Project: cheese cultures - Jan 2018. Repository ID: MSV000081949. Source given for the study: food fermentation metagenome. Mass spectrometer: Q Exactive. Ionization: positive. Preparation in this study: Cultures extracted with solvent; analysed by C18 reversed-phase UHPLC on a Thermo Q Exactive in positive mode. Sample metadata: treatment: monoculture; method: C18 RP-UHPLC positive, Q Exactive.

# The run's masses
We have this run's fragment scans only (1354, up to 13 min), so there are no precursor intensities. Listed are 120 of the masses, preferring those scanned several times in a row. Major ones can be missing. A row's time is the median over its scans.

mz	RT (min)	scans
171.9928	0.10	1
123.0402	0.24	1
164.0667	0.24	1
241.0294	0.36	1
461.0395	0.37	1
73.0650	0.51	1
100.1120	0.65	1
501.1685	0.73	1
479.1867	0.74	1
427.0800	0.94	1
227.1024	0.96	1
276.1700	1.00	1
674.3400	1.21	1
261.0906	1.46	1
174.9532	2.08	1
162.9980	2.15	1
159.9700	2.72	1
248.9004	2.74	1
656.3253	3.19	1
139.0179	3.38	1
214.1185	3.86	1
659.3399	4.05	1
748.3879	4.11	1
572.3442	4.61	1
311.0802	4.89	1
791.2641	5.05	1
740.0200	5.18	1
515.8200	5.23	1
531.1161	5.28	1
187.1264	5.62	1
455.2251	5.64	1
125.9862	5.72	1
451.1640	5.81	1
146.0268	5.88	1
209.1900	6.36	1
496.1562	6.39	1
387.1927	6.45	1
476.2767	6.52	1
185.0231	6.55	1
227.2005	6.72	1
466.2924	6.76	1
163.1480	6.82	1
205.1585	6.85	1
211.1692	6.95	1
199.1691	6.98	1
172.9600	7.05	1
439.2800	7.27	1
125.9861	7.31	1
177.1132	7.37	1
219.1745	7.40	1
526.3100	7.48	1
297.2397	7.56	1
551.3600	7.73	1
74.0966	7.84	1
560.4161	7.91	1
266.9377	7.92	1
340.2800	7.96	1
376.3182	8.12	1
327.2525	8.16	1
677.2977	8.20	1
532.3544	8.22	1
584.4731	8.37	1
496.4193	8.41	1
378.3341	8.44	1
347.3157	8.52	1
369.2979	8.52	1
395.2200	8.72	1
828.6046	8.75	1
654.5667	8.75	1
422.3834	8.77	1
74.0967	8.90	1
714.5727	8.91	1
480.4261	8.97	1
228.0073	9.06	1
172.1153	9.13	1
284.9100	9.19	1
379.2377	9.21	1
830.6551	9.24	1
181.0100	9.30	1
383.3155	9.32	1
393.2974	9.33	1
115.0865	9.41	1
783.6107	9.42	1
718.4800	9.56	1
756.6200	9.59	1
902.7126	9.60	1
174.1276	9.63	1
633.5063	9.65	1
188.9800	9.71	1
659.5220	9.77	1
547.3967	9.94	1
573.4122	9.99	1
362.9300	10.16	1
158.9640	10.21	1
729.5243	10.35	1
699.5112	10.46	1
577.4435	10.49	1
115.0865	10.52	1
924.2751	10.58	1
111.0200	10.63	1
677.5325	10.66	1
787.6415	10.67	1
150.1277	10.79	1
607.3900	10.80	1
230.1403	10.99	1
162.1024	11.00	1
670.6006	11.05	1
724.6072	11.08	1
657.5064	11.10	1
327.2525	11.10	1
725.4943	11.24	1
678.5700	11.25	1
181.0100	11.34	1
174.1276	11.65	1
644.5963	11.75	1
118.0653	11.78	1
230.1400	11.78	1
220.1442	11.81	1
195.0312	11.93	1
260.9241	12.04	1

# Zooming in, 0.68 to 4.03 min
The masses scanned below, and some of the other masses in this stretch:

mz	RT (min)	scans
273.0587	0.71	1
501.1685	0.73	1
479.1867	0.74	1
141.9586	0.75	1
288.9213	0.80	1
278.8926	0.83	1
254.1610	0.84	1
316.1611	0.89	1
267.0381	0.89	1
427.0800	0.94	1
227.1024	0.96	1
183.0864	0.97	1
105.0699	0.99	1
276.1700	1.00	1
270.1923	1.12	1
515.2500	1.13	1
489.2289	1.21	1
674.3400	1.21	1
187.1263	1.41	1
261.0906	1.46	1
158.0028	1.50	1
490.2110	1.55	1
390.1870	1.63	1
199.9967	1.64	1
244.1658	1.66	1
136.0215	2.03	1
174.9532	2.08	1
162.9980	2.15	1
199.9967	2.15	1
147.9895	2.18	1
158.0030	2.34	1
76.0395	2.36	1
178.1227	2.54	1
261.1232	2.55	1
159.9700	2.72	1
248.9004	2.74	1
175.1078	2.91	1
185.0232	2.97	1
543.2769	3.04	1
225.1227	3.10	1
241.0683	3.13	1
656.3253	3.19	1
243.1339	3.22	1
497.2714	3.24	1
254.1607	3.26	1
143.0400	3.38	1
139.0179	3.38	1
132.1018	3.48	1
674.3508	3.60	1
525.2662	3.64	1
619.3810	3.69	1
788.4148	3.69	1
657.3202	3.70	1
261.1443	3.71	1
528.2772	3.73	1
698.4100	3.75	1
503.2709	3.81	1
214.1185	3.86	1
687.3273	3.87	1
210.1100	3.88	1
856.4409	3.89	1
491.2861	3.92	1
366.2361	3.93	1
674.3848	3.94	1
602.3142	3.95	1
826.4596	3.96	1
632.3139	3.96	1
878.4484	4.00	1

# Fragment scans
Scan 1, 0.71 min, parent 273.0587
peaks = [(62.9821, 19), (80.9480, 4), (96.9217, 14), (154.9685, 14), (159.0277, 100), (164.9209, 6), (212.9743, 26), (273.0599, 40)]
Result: Likely inorganic or metal-containing ion.

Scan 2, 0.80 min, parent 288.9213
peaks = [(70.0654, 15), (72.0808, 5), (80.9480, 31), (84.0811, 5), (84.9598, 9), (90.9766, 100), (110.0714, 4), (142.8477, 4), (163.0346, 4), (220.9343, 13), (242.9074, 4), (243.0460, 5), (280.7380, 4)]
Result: Likely inorganic or metal-containing ion.

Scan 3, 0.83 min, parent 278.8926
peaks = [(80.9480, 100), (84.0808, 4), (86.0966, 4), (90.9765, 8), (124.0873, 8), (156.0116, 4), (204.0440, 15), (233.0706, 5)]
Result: Likely inorganic or metal-containing ion.

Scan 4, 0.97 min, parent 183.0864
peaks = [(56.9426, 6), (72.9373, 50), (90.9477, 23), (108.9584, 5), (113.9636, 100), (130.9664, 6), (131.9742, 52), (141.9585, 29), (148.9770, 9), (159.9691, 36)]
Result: Composition C6H15O6+; not identified further. Some main peaks are unassigned, so the spectrum may be mixed.

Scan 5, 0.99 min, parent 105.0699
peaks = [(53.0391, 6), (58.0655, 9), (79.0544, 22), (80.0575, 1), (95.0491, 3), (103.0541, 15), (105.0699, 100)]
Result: Composition C8H9+; not identified further.
Peaks: 53.0391 C4H5+ loss of C4H4; 79.0544 C6H7+ loss of C2H2; 105.0699 C8H9+ (precursor)

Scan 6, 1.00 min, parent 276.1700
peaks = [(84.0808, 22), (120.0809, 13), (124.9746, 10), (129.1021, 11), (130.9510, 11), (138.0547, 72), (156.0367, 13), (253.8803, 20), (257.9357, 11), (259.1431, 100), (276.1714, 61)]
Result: Best ion formula, uncertain: C15H22N3O2+.
Peaks: 84.0808 C5H10N+; 120.0809 C8H10N+; 129.1021 C6H13N2O+; 138.0547 C7H8NO2+; 259.1431 C15H19N2O2+ loss of NH3; 276.1714 C15H22N3O2+ (precursor)

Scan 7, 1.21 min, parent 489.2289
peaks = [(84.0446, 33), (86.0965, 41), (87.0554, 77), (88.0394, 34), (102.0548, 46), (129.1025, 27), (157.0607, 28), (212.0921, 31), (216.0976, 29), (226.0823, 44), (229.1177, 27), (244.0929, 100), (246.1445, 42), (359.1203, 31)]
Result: Likely formula C19H32N6O9 ([M+H]+, ion C19H33N6O9+).
Peaks: 84.0446 C4H6NO+; 86.0965 C5H12N+; 87.0554 C3H7N2O+; 88.0394 C3H6NO2+; 102.0548 C4H8NO2+; 129.1025 C6H13N2O+; 157.0607 C6H9N2O3+; 216.0976 C8H14N3O4+; 226.0823 C9H12N3O4+; 229.1177 C10H17N2O4+; 244.0929 C9H14N3O5+; 246.1445 C10H20N3O4+; 359.1203 C13H19N4O8+
Candidates for C19H32N6O9 [M+H]+, with the chance of each: CCC(C)C(NC(=O)C(CC(N)=O)NC(=O)C(CCC(=O)O)NC(=O)C(N)CC(N)=O)C(=O)O (0.10); CC(C)CC(NC(=O)C(CC(N)=O)NC(=O)C(CCC(=O)O)NC(=O)C(N)CC(N)=O)C(=O)O (in silico) (0.08); other (0.82)

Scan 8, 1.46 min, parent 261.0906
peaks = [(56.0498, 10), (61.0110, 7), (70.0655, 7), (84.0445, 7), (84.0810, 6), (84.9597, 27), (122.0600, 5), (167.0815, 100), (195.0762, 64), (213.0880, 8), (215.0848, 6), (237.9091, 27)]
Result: Likely formula C10H16N2O4S ([M+H]+, ion C10H17N2O4S+).
Peaks: 56.0498 C3H6N+; 61.0110 C2H5S+; 70.0655 C4H8N+; 84.0445 C4H6NO+; 84.0810 C5H10N+; 122.0600 C7H8NO+; 167.0815 C8H11N2O2+ loss of C2H6O2S; 195.0762 C9H11N2O3+; 215.0848 C9H15N2O2S+ loss of CH2O2
Candidates for C10H16N2O4S [M+H]+, with the chance of each: CSCCC1NC(=O)C(CCC(=O)O)NC1=O (in silico) (0.17); other (0.83)

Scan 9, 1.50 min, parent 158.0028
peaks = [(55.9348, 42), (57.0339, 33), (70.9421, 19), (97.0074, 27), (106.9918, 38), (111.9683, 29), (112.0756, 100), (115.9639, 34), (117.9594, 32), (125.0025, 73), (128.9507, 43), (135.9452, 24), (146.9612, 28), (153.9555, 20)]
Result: Probably not a sample metabolite as such: iron adduct ion, FeC5H10O2+.

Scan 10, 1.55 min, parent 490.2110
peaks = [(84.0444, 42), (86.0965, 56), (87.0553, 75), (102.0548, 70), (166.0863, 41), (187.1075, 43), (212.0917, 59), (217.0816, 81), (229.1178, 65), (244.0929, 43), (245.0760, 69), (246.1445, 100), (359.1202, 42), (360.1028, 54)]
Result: Likely formula C19H31N5O10 ([M+H]+, ion C19H32N5O10+).
Peaks: 84.0444 C4H6NO+; 86.0965 C5H12N+; 87.0553 C3H7N2O+; 102.0548 C4H8NO2+; 166.0863 C9H12NO2+; 187.1075 C8H15N2O3+; 212.0917 C10H14NO4+; 217.0816 C8H13N2O5+; 229.1178 C10H17N2O4+; 244.0929 C9H14N3O5+; 245.0760 C9H13N2O6+; 246.1445 C10H20N3O4+; 359.1202 C13H19N4O8+; 360.1028 C13H18N3O9+

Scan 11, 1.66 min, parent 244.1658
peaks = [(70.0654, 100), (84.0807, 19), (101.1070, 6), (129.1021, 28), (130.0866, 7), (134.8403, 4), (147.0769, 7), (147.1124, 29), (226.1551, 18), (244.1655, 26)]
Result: Likely formula C11H21N3O3 ([M+H]+, ion C11H22N3O3+).
Peaks: 70.0654 C4H8N+; 84.0807 C5H10N+; 101.1070 C5H13N2+; 129.1021 C6H13N2O+; 130.0866 C6H12NO2+; 147.0769 C5H11N2O3+ loss of C6H11N; 147.1124 C6H15N2O2+ loss of C5H7NO; 226.1551 C11H20N3O2+ loss of H2O; 244.1655 C11H22N3O3+ (precursor)
Candidates for C11H21N3O3 [M+H]+, with the chance of each: Lysylproline, NCCCCC(N)C(=O)N1CCCC1C(=O)O (0.08); prolyllysine, NCCCCC(NC(=O)C1CCCN1)C(=O)O (0.08); other (0.84)

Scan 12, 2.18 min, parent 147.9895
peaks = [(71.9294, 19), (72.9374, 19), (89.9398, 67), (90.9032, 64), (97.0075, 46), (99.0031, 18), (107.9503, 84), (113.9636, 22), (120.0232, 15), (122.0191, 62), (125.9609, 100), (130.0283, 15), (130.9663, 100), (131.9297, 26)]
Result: Likely inorganic or metal-containing ion.

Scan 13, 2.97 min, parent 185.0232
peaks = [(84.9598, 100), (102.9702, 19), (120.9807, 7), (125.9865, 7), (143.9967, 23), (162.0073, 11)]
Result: Probably not a sample metabolite as such: calcium adduct ion, CaC5H9N2O3+.

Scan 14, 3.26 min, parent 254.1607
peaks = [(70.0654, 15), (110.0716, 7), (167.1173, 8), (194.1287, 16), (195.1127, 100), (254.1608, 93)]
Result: Tentatively Verpacamide A, NC(N)=NCCCC1NC(=O)C2CCCN2C1=O or a related isomer (C11H19N5O2, [M+H]+). Class: Carboxylic acids and derivatives.
Peaks: 70.0654 C4H8N+; 110.0716 C5H8N3+; 167.1173 C9H15N2O+ loss of C2H5N3O; 194.1287 C10H16N3O+ loss of CH4N2O; 195.1127 C10H15N2O2+ loss of CH5N3; 254.1608 C11H20N5O2+ (precursor)

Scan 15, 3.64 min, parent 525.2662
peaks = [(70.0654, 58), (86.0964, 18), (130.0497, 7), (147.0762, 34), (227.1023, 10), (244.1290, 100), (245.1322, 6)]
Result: Composition C23H37N6O8+; not identified further. Class: Polypeptides.
Peaks: 70.0654 C4H8N+; 86.0964 C5H12N+; 130.0497 C5H8NO3+; 147.0762 C5H11N2O3+; 227.1023 C10H15N2O4+; 244.1290 C10H18N3O4+

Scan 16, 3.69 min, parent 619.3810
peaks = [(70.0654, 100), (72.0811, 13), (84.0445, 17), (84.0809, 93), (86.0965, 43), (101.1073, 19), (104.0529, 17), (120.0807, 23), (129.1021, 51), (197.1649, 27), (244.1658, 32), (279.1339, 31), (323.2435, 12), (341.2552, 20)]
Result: Tentatively CCC(C)C(NC(=O)C(NC(=O)C(N)CCCCN)C(C)C)C(=O)N1CCCC1C(=O)NC(Cc1ccc(O)cc1)C(=O)O or a related isomer (C31H50N6O7, [M+H]+).
Peaks: 70.0654 C4H8N+; 72.0811 C4H10N+; 84.0445 C4H6NO+; 84.0809 C5H10N+; 86.0965 C5H12N+; 101.1073 C5H13N2+; 120.0807 C8H10N+; 129.1021 C6H13N2O+; 197.1649 C11H21N2O+; 244.1658 C11H22N3O3+; 341.2552 C17H33N4O3+
Candidates for C31H50N6O7 [M+H]+, with the chance of each: CCC(C)C(NC(=O)C(NC(=O)C(N)CCCCN)C(C)C)C(=O)N1CCCC1C(=O)NC(Cc1ccc(O)cc1)C(=O)O (0.11); other (0.89)

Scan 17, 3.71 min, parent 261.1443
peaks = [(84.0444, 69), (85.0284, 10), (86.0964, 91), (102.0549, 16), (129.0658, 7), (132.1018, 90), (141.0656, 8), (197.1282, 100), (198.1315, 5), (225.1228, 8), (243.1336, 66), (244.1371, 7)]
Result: Likely formula C11H20N2O5 ([M+H]+, ion C11H21N2O5+).
Peaks: 84.0444 C4H6NO+; 85.0284 C4H5O2+; 86.0964 C5H12N+; 102.0549 C4H8NO2+; 129.0658 C5H9N2O2+; 132.1018 C6H14NO2+; 141.0656 C6H9N2O2+; 197.1282 C10H17N2O2+ loss of CH2O2 + H2O; 225.1228 C11H17N2O3+ loss of 2 H2O; 243.1336 C11H19N2O4+ loss of H2O
Candidates for C11H20N2O5 [M+H]+, with the chance of each: glutamylisoleucine, CCC(C)C(NC(=O)C(N)CCC(=O)O)C(=O)O (0.25); Glu-Leu, CC(C)CC(NC(=O)C(N)CCC(=O)O)C(=O)O (0.03); gamma-Glu-Ile, CCC(C)C(NC(=O)CCC(N)C(=O)O)C(=O)O (0.03); other (0.69)

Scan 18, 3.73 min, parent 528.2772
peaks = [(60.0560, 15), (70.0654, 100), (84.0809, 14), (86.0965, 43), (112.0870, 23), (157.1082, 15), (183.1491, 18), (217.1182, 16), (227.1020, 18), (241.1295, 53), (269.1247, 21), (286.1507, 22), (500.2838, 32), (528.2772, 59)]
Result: Losses from the precursor: CO to 500.2838. By mass alone: 157.1082 C6H13N4O+, 112.0870 C5H10N3+, 86.0965 C5H12N+, 84.0809 C5H10N+, 70.0654 C4H8N+. Commonly read as 86.0965 (leucine or isoleucine immonium), 70.0654 (proline immonium), though other structures fit.

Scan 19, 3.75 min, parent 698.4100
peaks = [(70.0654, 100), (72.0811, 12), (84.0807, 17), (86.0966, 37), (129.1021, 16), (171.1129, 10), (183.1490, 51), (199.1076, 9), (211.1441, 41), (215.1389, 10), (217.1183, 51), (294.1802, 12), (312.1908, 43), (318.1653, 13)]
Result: Likely formula C32H55N7O10 ([M+H]+, ion C32H56N7O10+).
Peaks: 70.0654 C4H8N+; 72.0811 C4H10N+; 84.0807 C5H10N+; 86.0966 C5H12N+; 129.1021 C6H13N2O+; 171.1129 C8H15N2O2+; 183.1490 C10H19N2O+; 199.1076 C9H15N2O3+; 211.1441 C11H19N2O2+; 215.1389 C10H19N2O3+; 217.1183 C9H17N2O4+; 294.1802 C15H24N3O3+; 312.1908 C15H26N3O4+; 318.1653 C13H24N3O6+

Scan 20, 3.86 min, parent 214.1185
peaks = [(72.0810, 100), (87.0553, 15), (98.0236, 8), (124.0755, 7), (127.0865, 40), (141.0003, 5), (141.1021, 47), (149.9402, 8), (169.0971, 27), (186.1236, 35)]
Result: Composition C9H16N3O3+; not identified further. Class: Carboxylic acids and derivatives.
Peaks: 72.0810 C4H10N+; 87.0553 C3H7N2O+; 98.0236 C4H4NO2+; 124.0755 C7H10NO+ loss of C2H6N2O2; 127.0865 C6H11N2O+ loss of C3H5NO2; 141.1021 C7H13N2O+ loss of C2H3NO2; 169.0971 C8H13N2O2+ loss of CH3NO; 186.1236 C8H16N3O2+ loss of CO
Candidates, with the chance of each: Asn-Val, CC(C)C(NC(=O)C(N)CC(N)=O)C(=O)O as [M+H-H2O]+ (0.14); 2-[(2S,5S)-3,6-dioxo-5-propan-2-ylpiperazin-2-yl]acetamide, CC(C)C1NC(=O)C(CC(N)=O)NC1=O as [M+H]+ (in silico) (0.07); other (0.79)

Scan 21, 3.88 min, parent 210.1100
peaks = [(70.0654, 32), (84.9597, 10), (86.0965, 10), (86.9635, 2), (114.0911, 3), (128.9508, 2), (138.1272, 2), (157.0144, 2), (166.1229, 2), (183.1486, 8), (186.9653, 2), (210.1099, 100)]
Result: By mass alone: 138.1272 C9H16N+, 114.0911 C6H12NO+, 86.0965 C5H12N+, 70.0654 C4H8N+. Commonly read as 86.0965 (leucine or isoleucine immonium), 70.0654 (proline immonium), though other structures fit.

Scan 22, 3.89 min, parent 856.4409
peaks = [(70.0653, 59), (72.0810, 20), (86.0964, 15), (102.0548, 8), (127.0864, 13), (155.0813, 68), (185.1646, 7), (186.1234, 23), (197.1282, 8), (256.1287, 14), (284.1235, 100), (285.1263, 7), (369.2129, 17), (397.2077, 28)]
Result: Likely formula C37H61N9O14 ([M+H]+, ion C37H62N9O14+).
Peaks: 70.0653 C4H8N+; 72.0810 C4H10N+; 86.0964 C5H12N+; 102.0548 C4H8NO2+; 127.0864 C6H11N2O+; 155.0813 C7H11N2O2+; 185.1646 C10H21N2O+; 186.1234 C8H16N3O2+; 197.1282 C10H17N2O2+; 256.1287 C11H18N3O4+; 284.1235 C12H18N3O5+

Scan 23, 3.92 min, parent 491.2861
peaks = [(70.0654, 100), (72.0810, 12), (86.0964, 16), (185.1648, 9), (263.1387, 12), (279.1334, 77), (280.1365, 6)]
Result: Likely formula C25H38N4O6 ([M+H]+, ion C25H39N4O6+).
Peaks: 70.0654 C4H8N+; 72.0810 C4H10N+; 86.0964 C5H12N+; 185.1648 C10H21N2O+; 263.1387 C14H19N2O3+; 279.1334 C14H19N2O4+

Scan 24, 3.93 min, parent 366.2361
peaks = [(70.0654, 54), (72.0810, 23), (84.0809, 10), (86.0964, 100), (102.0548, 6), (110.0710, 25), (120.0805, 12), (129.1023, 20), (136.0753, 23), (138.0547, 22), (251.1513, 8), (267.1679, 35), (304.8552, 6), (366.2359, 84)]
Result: Likely formula C17H33N3O4 ([M+Na]+, ion C17H33N3NaO4+). A better scan would help confirm this.
Peaks: 70.0654 C4H8N+; 72.0810 C4H10N+; 84.0809 C5H10N+; 86.0964 C5H12N+; 102.0548 C4H8NO2+; 110.0710 C5H8N3+; 120.0805 C8H10N+; 129.1023 C6H13N2O+; 136.0753 C8H10NO+; 138.0547 C7H8NO2+; 267.1679 C12H24N2NaO3+ loss of C5H9NO; 366.2359 C17H33N3NaO4+ (precursor)

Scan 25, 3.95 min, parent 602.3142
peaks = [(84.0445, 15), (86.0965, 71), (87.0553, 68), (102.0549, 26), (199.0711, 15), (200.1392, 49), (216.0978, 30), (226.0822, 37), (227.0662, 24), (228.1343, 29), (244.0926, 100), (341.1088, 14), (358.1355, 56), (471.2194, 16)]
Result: Likely formula C25H43N7O10 ([M+H]+, ion C25H44N7O10+).
Peaks: 84.0445 C4H6NO+; 86.0965 C5H12N+; 87.0553 C3H7N2O+; 102.0549 C4H8NO2+; 199.0711 C8H11N2O4+; 200.1392 C9H18N3O2+; 216.0978 C8H14N3O4+; 226.0822 C9H12N3O4+; 227.0662 C9H11N2O5+; 228.1343 C10H18N3O3+; 244.0926 C9H14N3O5+; 341.1088 C13H17N4O7+; 358.1355 C13H20N5O7+; 471.2194 C19H31N6O8+

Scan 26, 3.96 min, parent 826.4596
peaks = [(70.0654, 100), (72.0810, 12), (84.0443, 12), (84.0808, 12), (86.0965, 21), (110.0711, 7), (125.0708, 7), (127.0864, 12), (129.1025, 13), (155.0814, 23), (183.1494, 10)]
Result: Best ion formula, uncertain: C44H60N9O7+.
Peaks: 70.0654 C4H8N+; 72.0810 C4H10N+; 84.0443 C4H6NO+; 84.0808 C5H10N+; 86.0965 C5H12N+; 110.0711 C5H8N3+; 125.0708 C6H9N2O+; 127.0864 C6H11N2O+; 129.1025 C6H13N2O+; 155.0814 C7H11N2O2+; 183.1494 C10H19N2O+

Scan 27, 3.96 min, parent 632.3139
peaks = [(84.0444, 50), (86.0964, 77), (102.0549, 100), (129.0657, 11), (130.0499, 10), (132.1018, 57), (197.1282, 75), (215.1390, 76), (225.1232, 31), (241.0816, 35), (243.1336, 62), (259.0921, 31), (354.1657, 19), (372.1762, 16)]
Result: Likely formula C27H45N5O12 ([M+H]+, ion C27H46N5O12+). Class: Carboxylic acids and derivatives.
Peaks: 84.0444 C4H6NO+; 86.0964 C5H12N+; 102.0549 C4H8NO2+; 129.0657 C5H9N2O2+; 130.0499 C5H8NO3+; 132.1018 C6H14NO2+; 197.1282 C10H17N2O2+; 215.1390 C10H19N2O3+; 225.1232 C11H17N2O3+; 241.0816 C10H13N2O5+; 243.1336 C11H19N2O4+; 259.0921 C10H15N2O6+; 354.1657 C16H24N3O6+; 372.1762 C16H26N3O7+

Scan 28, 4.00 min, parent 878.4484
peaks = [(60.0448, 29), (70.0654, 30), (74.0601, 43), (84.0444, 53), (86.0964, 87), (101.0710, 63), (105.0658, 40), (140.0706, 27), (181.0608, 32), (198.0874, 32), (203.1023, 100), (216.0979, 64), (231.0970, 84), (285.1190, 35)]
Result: By mass alone: 140.0706 C7H10NO2+, 105.0658 C3H9N2O2+, 101.0710 C4H9N2O+, 86.0964 C5H12N+, 84.0444 C4H6NO+, 74.0601 C3H8NO+, 70.0654 C4H8N+, 60.0448 C2H6NO+. Commonly read as 86.0964 (leucine or isoleucine immonium), 84.0444 (glutamate or glutamine fragment), 70.0654 (proline immonium), though other structures fit.

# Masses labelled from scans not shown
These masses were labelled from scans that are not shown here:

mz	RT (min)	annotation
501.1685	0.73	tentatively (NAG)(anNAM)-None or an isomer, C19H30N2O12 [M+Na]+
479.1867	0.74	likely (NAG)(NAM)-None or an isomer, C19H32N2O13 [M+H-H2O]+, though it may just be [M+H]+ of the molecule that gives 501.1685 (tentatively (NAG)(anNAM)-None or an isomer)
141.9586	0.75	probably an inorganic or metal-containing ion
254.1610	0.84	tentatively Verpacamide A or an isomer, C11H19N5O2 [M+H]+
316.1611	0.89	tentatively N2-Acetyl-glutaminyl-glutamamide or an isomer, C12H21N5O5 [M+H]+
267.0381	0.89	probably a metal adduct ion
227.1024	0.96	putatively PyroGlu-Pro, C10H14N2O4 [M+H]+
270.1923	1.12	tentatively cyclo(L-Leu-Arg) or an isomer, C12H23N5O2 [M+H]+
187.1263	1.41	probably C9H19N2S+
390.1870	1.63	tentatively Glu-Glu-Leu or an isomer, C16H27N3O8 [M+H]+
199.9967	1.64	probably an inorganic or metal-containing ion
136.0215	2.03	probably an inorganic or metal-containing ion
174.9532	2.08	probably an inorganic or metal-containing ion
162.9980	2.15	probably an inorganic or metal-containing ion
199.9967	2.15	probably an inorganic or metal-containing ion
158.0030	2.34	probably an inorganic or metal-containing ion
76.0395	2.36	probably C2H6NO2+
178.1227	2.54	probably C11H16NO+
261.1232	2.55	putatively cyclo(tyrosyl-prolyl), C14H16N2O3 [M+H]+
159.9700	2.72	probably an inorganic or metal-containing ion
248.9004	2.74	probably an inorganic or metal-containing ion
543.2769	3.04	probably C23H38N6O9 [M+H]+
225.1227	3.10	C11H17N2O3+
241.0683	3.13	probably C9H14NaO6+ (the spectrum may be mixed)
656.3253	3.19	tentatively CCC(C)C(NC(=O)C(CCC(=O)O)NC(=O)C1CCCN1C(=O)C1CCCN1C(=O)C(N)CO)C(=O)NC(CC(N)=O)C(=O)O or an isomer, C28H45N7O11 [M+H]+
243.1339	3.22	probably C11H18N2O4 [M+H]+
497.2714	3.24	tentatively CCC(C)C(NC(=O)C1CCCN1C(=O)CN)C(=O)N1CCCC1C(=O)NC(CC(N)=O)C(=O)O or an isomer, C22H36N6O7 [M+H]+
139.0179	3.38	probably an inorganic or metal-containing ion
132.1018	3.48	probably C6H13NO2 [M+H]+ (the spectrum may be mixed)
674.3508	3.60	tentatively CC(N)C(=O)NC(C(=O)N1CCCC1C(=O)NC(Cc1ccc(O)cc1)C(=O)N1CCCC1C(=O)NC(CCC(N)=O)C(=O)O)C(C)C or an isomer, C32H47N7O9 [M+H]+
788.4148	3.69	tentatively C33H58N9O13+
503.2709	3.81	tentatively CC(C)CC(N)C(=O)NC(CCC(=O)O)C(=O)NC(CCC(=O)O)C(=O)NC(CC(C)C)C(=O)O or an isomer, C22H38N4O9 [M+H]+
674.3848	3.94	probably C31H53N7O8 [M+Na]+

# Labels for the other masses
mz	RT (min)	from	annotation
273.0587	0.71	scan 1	probably an inorganic or metal-containing ion
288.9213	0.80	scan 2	probably an inorganic or metal-containing ion
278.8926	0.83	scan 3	probably an inorganic or metal-containing ion
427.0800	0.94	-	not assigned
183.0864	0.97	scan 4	probably C6H15O6+ (the spectrum may be mixed)
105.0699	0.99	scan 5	C8H9+
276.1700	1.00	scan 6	tentatively C15H22N3O2+
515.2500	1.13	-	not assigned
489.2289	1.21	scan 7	probably C19H32N6O9 [M+H]+
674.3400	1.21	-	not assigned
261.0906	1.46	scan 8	probably C10H16N2O4S [M+H]+
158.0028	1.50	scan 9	probably an iron adduct ion
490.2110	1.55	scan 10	probably C19H31N5O10 [M+H]+
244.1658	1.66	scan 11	probably C11H21N3O3 [M+H]+
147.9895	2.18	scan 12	probably an inorganic or metal-containing ion
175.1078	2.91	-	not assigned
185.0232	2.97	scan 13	probably a calcium adduct ion
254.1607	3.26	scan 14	tentatively Verpacamide A or an isomer, C11H19N5O2 [M+H]+
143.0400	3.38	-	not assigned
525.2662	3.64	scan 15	C23H37N6O8+
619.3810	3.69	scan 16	tentatively CCC(C)C(NC(=O)C(NC(=O)C(N)CCCCN)C(C)C)C(=O)N1CCCC1C(=O)NC(Cc1ccc(O)cc1)C(=O)O or an isomer, C31H50N6O7 [M+H]+
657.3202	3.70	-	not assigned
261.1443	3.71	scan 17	probably C11H20N2O5 [M+H]+
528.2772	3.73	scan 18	not assigned
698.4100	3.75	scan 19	probably C32H55N7O10 [M+H]+
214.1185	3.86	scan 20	C9H16N3O3+
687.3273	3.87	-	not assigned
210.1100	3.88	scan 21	not assigned
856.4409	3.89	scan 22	probably C37H61N9O14 [M+H]+
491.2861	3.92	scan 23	probably C25H38N4O6 [M+H]+
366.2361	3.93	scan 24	probably C17H33N3O4 [M+Na]+
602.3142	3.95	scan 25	probably C25H43N7O10 [M+H]+
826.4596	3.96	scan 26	tentatively C44H60N9O7+
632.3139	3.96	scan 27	probably C27H45N5O12 [M+H]+
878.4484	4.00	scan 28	not assigned